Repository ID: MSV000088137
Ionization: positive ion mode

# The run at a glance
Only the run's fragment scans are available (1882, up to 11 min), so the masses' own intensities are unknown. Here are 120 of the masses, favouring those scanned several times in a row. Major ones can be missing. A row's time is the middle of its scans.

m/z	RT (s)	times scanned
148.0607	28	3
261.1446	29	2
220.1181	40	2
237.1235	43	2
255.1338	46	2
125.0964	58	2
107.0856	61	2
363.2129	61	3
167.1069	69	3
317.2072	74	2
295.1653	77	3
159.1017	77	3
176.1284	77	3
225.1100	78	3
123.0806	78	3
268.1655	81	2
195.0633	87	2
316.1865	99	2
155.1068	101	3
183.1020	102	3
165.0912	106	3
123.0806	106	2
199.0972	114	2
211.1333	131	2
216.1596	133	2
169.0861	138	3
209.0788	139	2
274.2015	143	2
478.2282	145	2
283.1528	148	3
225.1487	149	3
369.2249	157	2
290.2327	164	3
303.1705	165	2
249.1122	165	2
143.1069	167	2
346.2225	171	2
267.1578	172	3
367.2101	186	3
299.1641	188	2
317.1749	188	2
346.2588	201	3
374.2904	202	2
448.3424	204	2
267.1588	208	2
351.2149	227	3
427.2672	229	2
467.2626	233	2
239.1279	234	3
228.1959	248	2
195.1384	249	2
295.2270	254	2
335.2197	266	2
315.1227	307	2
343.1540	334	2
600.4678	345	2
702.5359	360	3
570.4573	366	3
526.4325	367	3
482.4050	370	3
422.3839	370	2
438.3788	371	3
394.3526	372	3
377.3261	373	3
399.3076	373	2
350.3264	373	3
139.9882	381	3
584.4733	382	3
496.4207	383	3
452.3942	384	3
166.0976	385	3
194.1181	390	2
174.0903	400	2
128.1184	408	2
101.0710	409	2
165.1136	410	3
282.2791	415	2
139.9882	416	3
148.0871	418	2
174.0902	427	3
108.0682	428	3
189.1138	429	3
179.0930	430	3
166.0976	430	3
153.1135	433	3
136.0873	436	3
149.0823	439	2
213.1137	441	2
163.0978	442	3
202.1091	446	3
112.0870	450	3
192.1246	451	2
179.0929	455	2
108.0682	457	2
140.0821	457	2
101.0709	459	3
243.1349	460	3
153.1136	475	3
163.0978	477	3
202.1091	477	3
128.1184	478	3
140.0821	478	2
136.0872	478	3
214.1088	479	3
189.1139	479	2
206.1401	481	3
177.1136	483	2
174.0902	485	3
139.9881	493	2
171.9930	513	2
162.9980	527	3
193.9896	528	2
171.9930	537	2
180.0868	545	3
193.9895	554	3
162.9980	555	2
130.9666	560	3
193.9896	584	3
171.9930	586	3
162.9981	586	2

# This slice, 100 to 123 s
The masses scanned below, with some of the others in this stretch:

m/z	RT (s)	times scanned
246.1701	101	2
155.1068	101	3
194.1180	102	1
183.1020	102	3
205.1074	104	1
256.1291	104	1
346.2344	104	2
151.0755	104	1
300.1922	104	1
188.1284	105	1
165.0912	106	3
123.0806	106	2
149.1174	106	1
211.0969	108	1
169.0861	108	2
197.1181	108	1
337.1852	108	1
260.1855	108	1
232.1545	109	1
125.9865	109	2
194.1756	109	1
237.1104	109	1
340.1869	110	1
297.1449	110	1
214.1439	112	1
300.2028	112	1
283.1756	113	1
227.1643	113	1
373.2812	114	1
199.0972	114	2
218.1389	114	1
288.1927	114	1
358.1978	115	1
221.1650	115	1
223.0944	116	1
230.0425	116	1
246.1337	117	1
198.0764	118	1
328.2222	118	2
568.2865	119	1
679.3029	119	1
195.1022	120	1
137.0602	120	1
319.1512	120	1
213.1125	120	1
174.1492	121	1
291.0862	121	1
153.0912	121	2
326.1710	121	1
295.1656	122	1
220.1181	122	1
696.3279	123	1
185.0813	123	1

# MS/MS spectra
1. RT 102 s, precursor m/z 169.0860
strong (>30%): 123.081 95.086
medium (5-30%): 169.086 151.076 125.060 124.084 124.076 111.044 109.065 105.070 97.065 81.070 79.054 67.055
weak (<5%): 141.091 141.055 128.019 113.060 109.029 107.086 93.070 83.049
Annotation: Ion formula C9H13O3+; adduct and structure open.
Peaks:
  67.055: C5H7+
  79.054: C6H7+ (loss of C3H6O3)
  81.070: C6H9+ (loss of C3H4O3)
  95.086: C7H11+ (loss of C2H2O3)
  97.065: C6H9O+ (loss of C3H4O2)
  105.070: C8H9+ (loss of CH2O2 + H2O)
  109.065: C7H9O+ (loss of C2H4O2)
  111.044: C6H7O2+ (loss of C3H6O)
  113.060: C6H9O2+ (loss of C3H4O)
  123.081: C8H11O+ (loss of CH2O2)
  125.060: C7H9O2+ (loss of C2H4O)
  141.055: C7H9O3+ (loss of C2H4)
  141.091: C8H13O2+ (loss of CO)
  151.076: C9H11O2+ (loss of H2O)
  169.086: C9H13O3+ precursor

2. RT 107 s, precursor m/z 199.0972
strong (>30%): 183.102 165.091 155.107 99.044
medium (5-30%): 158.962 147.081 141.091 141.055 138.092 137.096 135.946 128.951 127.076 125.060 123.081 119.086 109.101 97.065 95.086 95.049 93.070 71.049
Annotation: C10H15O4+; most likely C10H14O4 as [M+H]+. No structure assigned.
Peaks:
  71.049: C4H7O+
  93.070: C7H9+
  95.049: C6H7O+
  95.086: C7H11+
  97.065: C6H9O+
  99.044: C5H7O2+
  109.101: C8H13+ (loss of C2H2O4)
  119.086: C9H11+ (loss of CH4O4)
  123.081: C8H11O+ (loss of C2H4O3)
  125.060: C7H9O2+ (loss of C3H6O2)
  127.076: C7H11O2+ (loss of C3H4O2)
  137.096: C9H13O+ (loss of CH2O3)
  141.055: C7H9O3+ (loss of C3H6O)
  141.091: C8H13O2+ (loss of C2H2O2)
  155.107: C9H15O2+ (loss of CO2)

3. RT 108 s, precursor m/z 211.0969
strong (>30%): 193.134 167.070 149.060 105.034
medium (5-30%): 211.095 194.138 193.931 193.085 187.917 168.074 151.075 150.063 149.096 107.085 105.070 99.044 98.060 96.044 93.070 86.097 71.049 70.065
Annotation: C11H15O4+; most likely C11H14O4 as [M+H]+. No structure assigned.
Ranked candidates for C11H14O4 [M+H]+:
  14% 2-(2-Hydroxyethoxy)ethyl benzoate, O=C(OCCOCCO)c1ccccc1
  86% other
Peaks:
  71.049: C4H7O+
  93.070: C7H9+
  99.044: C5H7O2+
  105.034: C7H5O+
  105.070: C8H9+
  107.085: C8H11+
  149.060: C9H9O2+ (loss of C2H6O2)
  149.096: C10H13O+ (loss of CH2O3)
  151.075: C9H11O2+ (loss of C2H4O2)
  167.070: C9H11O3+ (loss of C2H4O)
  193.085: C11H13O3+ (loss of H2O)
  211.095: C11H15O4+ precursor

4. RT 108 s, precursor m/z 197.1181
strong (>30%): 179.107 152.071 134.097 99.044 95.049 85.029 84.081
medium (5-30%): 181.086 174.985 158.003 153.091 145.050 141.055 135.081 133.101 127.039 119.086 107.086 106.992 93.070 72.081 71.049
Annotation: Mass differences fit H2O to 179.107, C4H8 to 141.055, CH2O2 + H2O to 133.101. Fragments with one fitting formula: 152.071 C8H10NO2+, 141.055 C7H9O3+, 135.081 C9H11O+, 134.097 C9H12N+, 133.101 C10H13+, 127.039 C6H7O3+, 119.086 C9H11+, 107.086 C8H11+, 99.044 C5H7O2+, 95.049 C6H7O+, 93.070 C7H9+, 85.029 C4H5O2+, 72.081 C4H10N+, 71.049 C4H7O+. No formula scored well. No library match.

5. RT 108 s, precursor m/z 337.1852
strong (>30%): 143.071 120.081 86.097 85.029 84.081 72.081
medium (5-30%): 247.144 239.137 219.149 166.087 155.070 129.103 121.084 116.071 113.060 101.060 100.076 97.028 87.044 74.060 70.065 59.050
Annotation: Fragments with one fitting formula: 155.070 C8H11O3+, 143.071 C7H11O3+, 129.103 C6H13N2O+, 120.081 C8H10N+, 116.071 C5H10NO2+, 113.060 C6H9O2+, 101.060 C5H9O2+, 100.076 C5H10NO+, 87.044 C4H7O2+, 86.097 C5H12N+, 85.029 C4H5O2+, 84.081 C5H10N+, 74.060 C3H8NO+, 72.081 C4H10N+, 70.065 C4H8N+, 59.050 C3H7O+. Possible markers: 120.081 (phenylalanine immonium), 86.097 (leucine or isoleucine immonium), 84.081 (lysine or pipecolate immonium). No formula scored well. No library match.

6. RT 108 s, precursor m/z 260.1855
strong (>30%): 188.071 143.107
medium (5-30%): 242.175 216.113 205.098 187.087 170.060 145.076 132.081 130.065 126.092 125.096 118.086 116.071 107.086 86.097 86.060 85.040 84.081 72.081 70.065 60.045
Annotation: Best ion formula, uncertain: C13H26NO4+.
Peaks:
  60.045: C2H6NO+
  70.065: C4H8N+
  72.081: C4H10N+
  84.081: C5H10N+
  86.060: C4H8NO+
  86.097: C5H12N+
  107.086: C8H11+
  116.071: C5H10NO2+
  118.086: C5H12NO2+
  125.096: C8H13O+
  126.092: C7H12NO+
  130.065: C9H8N+
  132.081: C9H10N+
  143.107: C8H15O2+
  242.175: C13H24NO3+ (loss of H2O)

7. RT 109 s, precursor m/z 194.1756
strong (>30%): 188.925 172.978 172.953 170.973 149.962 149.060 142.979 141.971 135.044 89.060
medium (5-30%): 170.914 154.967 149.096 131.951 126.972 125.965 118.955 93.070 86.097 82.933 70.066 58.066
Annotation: No formula scored well. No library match.

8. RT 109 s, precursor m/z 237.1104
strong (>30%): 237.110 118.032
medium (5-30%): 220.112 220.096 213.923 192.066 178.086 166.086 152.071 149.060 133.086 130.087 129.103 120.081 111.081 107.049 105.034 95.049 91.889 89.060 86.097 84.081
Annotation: Fragments with one fitting formula: 133.086 C6H13O3+, 130.087 C6H12NO2+, 129.103 C6H13N2O+, 120.081 C8H10N+, 111.081 C7H11O+, 107.049 C7H7O+, 95.049 C6H7O+, 89.060 C4H9O2+, 86.097 C5H12N+, 84.081 C5H10N+. Possible markers: 86.097 (leucine or isoleucine immonium). No formula scored well. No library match.

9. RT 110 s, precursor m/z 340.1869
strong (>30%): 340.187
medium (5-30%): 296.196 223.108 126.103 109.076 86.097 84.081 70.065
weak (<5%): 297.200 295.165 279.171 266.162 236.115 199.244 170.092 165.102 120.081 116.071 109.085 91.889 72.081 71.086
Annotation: Best ion formula, uncertain: C16H26N3O5+.
Peaks:
  70.065: C4H8N+
  71.086: C5H11+
  72.081: C4H10N+
  84.081: C5H10N+
  86.097: C5H12N+
  109.076: C6H9N2+
  116.071: C5H10NO2+
  120.081: C8H10N+
  126.103: C6H12N3+
  165.102: C9H13N2O+
  170.092: C7H12N3O2+
  223.108: C11H15N2O3+
  236.115: C12H16N2O3+•
  266.162: C14H22N2O3+•
  279.171: C15H23N2O3+ (loss of CH3NO2)
  295.165: C15H23N2O4+ (loss of CH3NO)
  296.196: C15H26N3O3+ (loss of CO2)
  340.187: C16H26N3O5+ precursor

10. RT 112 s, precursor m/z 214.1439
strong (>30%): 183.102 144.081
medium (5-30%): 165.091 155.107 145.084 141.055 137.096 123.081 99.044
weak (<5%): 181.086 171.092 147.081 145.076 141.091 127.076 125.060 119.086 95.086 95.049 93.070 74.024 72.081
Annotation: Best ion formula, uncertain: C11H20NO3+. A better scan would help confirm this.
Peaks:
  99.044: C5H7O2+
  123.081: C8H11O+ (loss of C3H9NO2)
  127.076: C7H11O2+ (loss of C4H9NO)
  137.096: C9H13O+ (loss of C2H7NO2)
  141.055: C7H9O3+ (loss of C4H11N)
  155.107: C9H15O2+ (loss of C2H5NO)
  165.091: C10H13O2+
  183.102: C10H15O3+ (loss of CH5N)

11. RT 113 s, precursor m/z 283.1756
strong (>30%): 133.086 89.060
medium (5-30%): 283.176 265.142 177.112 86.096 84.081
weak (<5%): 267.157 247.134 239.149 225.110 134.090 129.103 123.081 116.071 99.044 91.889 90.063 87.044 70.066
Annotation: Likely Hexaethylene glycol, OCCOCCOCCOCCOCCOCCO (C12H26O7, [M+H]+). Likely class: Organooxygen compounds.
Ranked candidates for C12H26O7 [M+H]+:
  90% Hexaethylene glycol, OCCOCCOCCOCCOCCOCCO
  10% other
Peaks:
  89.060: C4H9O2+ (piece *CCOCCO)
  133.086: C6H13O3+ (piece *CCOCCOCCO)
  177.112: C8H17O4+ (piece *CCOCCOCCOCCO)
  283.176: C12H27O7+ precursor

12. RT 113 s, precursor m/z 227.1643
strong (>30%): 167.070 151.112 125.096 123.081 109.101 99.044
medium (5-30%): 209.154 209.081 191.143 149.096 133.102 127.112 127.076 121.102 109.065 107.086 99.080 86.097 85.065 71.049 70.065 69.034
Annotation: Mass differences fit H2O to 209.154, 2 H2O to 191.143. Fragments with one fitting formula: 151.112 C10H15O+, 127.112 C8H15O+, 127.076 C7H11O2+, 125.096 C8H13O+, 123.081 C8H11O+, 121.102 C9H13+, 109.101 C8H13+, 109.065 C7H9O+, 107.086 C8H11+, 99.080 C6H11O+, 99.044 C5H7O2+, 85.065 C5H9O+, 71.049 C4H7O+, 69.034 C4H5O+. No formula scored well. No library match.

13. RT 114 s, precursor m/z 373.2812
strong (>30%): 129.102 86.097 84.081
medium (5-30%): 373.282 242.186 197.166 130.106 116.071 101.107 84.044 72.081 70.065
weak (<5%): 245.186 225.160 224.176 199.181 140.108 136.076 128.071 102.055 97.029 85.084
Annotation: [M+H]+ of C18H36N4O4; a weak lead is Leu-Lys-Leu, CC(C)CC(N)C(=O)NC(CCCCN)C(=O)NC(CC(C)C)C(=O)O or something close to it. Likely class: Polypeptides.
Peaks:
  70.065: C4H8N+
  72.081: C4H10N+
  84.044: C4H6NO+
  84.081: C5H10N+
  86.097: C5H12N+
  101.107: C5H13N2+
  116.071: C5H10NO2+
  129.102: C6H13N2O+
  197.166: C11H21N2O+
  242.186: C12H24N3O2+
  373.282: C18H37N4O4+ precursor

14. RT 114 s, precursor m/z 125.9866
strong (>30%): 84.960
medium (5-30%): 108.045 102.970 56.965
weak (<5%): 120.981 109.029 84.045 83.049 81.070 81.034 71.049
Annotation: Likely calcium adduct ion: CaC3H4NO2+.

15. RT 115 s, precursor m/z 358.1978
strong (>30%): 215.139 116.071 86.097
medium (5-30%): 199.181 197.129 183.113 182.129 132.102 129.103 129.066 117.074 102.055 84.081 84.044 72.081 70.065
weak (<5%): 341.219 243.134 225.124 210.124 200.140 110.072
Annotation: [M+H]+ of C16H27N3O6; a weak lead is Glu-Leu-Pro, CC(C)CC(NC(=O)C(N)CCC(=O)O)C(=O)N1CCCC1C(=O)O or something close to it. Likely class: Carboxylic acids and derivatives.
Ranked candidates for C16H27N3O6 [M+H]+:
  40% Glu-Leu-Pro, CC(C)CC(NC(=O)C(N)CCC(=O)O)C(=O)N1CCCC1C(=O)O
  5% Glu-Ile-Pro, CCC(C)C(NC(=O)C(N)CCC(=O)O)C(=O)N1CCCC1C(=O)O
  55% other
Peaks:
  70.065: C4H8N+
  72.081: C4H10N+
  84.044: C4H6NO+
  84.081: C5H10N+
  86.097: C5H12N+
  102.055: C4H8NO2+
  116.071: C5H10NO2+
  129.066: C5H9N2O2+
  129.103: C6H13N2O+
  132.102: C6H14NO2+
  182.129: C9H16N3O+
  183.113: C9H15N2O2+
  197.129: C10H17N2O2+
  199.181: C11H23N2O+
  210.124: C10H16N3O2+
  215.139: C10H19N2O3+
  243.134: C11H19N2O4+

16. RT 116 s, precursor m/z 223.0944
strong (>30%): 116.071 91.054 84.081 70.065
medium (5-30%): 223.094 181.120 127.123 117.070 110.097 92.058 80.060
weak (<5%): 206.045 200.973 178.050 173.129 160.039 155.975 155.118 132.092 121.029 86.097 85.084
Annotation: Fragments with one fitting formula: 116.071 C5H10NO2+, 84.081 C5H10N+, 70.065 C4H8N+. Possible markers: 84.081 (lysine or pipecolate immonium), 70.065 (proline immonium). No formula scored well. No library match.

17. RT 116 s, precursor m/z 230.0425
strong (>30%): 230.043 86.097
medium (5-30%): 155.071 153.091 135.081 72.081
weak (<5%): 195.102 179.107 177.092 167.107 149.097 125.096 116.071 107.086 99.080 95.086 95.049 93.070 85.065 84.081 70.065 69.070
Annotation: Ion formula C10H9NNaO4+; adduct and structure open. Another ion of the same compound would help confirm this.

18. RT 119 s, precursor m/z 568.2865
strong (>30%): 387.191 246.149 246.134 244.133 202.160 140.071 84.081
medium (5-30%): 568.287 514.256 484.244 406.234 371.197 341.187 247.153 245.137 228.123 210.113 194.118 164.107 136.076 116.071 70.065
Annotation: C27H42N3O10+; most likely C27H41N3O10 as [M+H]+. No structure assigned. Likely class: Carboxylic acids and derivatives.
Ranked candidates for C27H41N3O10 [M+H]+:
  21% O=C(O)C(CCc1ccccc1)NC(CCCCNCC(=O)C(O)C(O)C(O)CO)C(=O)N1CCCC1C(=O)O (in silico)
  79% other
Peaks:
  70.065: C4H8N+
  84.081: C5H10N+
  116.071: C5H10NO2+
  136.076: C8H10NO+
  140.071: C7H10NO2+
  164.107: C10H14NO+
  194.118: C11H16NO2+
  202.160: C14H20N+
  210.113: C11H16NO3+
  228.123: C11H18NO4+
  244.133: C15H18NO2+
  246.134: C11H20NO5+
  246.149: C15H20NO2+
  341.187: C20H25N2O3+
  371.197: C21H27N2O4+
  387.191: C21H27N2O5+
  406.234: C21H32N3O5+
  484.244: C26H34N3O6+
  514.256: C27H36N3O7+ (loss of 3 H2O)
  568.287: C27H42N3O10+ precursor

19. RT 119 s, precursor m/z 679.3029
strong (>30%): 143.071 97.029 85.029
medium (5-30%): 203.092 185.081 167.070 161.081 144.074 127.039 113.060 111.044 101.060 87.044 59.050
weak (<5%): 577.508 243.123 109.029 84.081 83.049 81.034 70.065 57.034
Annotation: Fragments with one fitting formula: 143.071 C7H11O3+, 127.039 C6H7O3+, 113.060 C6H9O2+, 111.044 C6H7O2+, 101.060 C5H9O2+, 97.029 C5H5O2+, 87.044 C4H7O2+, 85.029 C4H5O2+, 59.050 C3H7O+. Candidate ion formulas, none certain: C28H47N4O15+ 0.11. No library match.

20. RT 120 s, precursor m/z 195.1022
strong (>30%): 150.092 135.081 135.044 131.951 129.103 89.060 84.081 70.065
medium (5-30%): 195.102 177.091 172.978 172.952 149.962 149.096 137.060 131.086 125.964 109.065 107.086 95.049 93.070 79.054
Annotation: Mass differences fit H2O to 177.091, CH2O2 to 149.096, C2H4O2 to 135.081, CH2O2 + H2O to 131.086. Fragments with one fitting formula: 150.092 C9H12NO+, 149.096 C10H13O+, 135.081 C9H11O+, 131.086 C10H11+, 129.103 C6H13N2O+, 109.065 C7H9O+, 107.086 C8H11+, 95.049 C6H7O+, 93.070 C7H9+, 89.060 C4H9O2+, 84.081 C5H10N+, 79.054 C6H7+, 70.065 C4H8N+. Possible markers: 89.060 (polyethylene glycol unit), 84.081 (lysine or pipecolate immonium), 70.065 (proline immonium). No formula scored well. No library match.

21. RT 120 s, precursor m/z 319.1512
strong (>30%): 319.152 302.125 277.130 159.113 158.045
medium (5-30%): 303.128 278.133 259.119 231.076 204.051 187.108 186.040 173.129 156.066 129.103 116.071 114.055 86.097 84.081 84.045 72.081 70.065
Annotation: Best ion formula, uncertain: C14H19N6O3+. A better scan would help confirm this.
Peaks:
  70.065: C4H8N+
  72.081: C4H10N+
  84.045: C4H6NO+
  84.081: C5H10N+
  86.097: C5H12N+
  114.055: C5H8NO2+
  116.071: C5H10NO2+
  129.103: C6H13N2O+
  156.066: C7H10NO3+
  159.113: C7H15N2O2+
  187.108: C8H15N2O3+
  231.076: C12H11N2O3+ (loss of C2H8N4)
  259.119: C13H15N4O2+ (loss of CH4N2O)
  277.130: C13H17N4O3+ (loss of CH2N2)
  302.125: C14H16N5O3+ (loss of NH3)
  319.152: C14H19N6O3+ precursor

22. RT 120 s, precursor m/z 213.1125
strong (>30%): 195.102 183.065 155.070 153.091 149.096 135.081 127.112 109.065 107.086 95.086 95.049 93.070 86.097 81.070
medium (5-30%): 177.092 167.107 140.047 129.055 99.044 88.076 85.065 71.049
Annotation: Mass differences fit H2O to 195.102, C2H4O2 to 153.091, CH2O2 + H2O to 149.096, C5H8O4 to 81.070. Fragments with one fitting formula: 155.070 C8H11O3+, 149.096 C10H13O+, 135.081 C9H11O+, 129.055 C6H9O3+, 127.112 C8H15O+, 109.065 C7H9O+, 107.086 C8H11+, 99.044 C5H7O2+, 95.086 C7H11+, 95.049 C6H7O+, 93.070 C7H9+, 88.076 C4H10NO+, 85.065 C5H9O+, 81.070 C6H9+, 71.049 C4H7O+. No formula scored well. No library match.

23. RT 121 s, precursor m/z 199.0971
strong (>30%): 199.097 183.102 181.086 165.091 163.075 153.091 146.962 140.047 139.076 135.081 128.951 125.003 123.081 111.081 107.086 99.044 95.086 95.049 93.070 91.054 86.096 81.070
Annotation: Mass differences fit H2O to 181.086, 2 H2O to 163.075, C2H4O2 to 139.076, CH2O2 + H2O to 135.081. Fragments with one fitting formula: 135.081 C9H11O+, 123.081 C8H11O+, 111.081 C7H11O+, 107.086 C8H11+, 99.044 C5H7O2+, 95.086 C7H11+, 95.049 C6H7O+, 93.070 C7H9+, 91.054 C7H7+, 81.070 C6H9+. Possible markers: 91.054 (benzyl or tropylium). No formula scored well. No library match.

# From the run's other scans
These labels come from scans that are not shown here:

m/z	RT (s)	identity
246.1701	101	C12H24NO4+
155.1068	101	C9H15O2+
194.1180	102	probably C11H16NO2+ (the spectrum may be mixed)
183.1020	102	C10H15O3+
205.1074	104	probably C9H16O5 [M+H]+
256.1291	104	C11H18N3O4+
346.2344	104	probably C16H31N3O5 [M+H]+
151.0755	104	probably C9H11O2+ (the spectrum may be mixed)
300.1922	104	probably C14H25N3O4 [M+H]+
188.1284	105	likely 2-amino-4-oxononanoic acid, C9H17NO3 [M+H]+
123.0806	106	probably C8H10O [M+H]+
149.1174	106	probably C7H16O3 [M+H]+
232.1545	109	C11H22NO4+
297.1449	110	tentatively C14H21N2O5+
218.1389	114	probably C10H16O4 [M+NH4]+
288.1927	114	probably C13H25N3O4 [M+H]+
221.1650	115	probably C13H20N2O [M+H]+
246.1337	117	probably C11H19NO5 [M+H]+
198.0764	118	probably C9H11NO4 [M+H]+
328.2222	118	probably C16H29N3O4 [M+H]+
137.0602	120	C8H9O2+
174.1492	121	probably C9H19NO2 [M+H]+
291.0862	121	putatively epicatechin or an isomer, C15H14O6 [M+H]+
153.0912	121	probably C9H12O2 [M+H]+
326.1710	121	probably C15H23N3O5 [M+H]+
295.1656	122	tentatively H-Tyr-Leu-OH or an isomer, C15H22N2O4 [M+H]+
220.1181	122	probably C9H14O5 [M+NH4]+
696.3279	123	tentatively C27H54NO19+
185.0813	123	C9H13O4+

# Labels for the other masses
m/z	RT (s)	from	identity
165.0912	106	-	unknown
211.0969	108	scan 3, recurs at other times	probably C11H14O4 [M+H]+ (perhaps background, or a peak's tail)
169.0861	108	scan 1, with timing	probably [M+H-2H2O]+ of the molecule that gives 205.1074 (C9H16O5)
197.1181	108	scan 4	unknown
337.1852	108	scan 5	unknown
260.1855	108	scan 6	tentatively C13H26NO4+
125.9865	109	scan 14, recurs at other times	probably a calcium adduct ion (perhaps background, or a peak's tail)
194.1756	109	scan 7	unknown
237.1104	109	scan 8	unknown
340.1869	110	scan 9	tentatively C16H26N3O5+
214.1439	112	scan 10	tentatively C11H20NO3+
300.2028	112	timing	probably [M+NH4]+ of the molecule that gives 283.1756 (likely Hexaethylene glycol), usually a lab contaminant
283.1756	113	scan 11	likely Hexaethylene glycol, C12H26O7 [M+H]+, usually a lab contaminant
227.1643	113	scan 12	unknown
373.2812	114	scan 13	tentatively Leu-Lys-Leu or an isomer, C18H36N4O4 [M+H]+
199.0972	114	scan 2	probably C10H14O4 [M+H]+
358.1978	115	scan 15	tentatively Glu-Leu-Pro or an isomer, C16H27N3O6 [M+H]+
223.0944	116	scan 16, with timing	probably [M+Na]+ of the molecule that gives 218.1389 (C10H16O4)
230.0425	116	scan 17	probably C10H9NNaO4+
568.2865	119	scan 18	probably C27H41N3O10 [M+H]+
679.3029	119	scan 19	unknown
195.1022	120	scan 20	unknown
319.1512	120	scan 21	tentatively C14H19N6O3+
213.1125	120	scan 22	unknown

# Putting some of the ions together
- At 104 s, 2 masses probably come from one molecule, C9H16O5: 205.1074 [M+H]+ and 169.0861 [M+H-2H2O]+.
- At 113 s, 2 masses probably come from one molecule, likely Hexaethylene glycol (C12H26O7), usually a lab contaminant: 283.1756 [M+H]+ and 300.2028 [M+NH4]+.
- At 114 s, 2 masses probably come from one molecule, C10H16O4: 218.1389 [M+NH4]+ and 223.0944 [M+Na]+.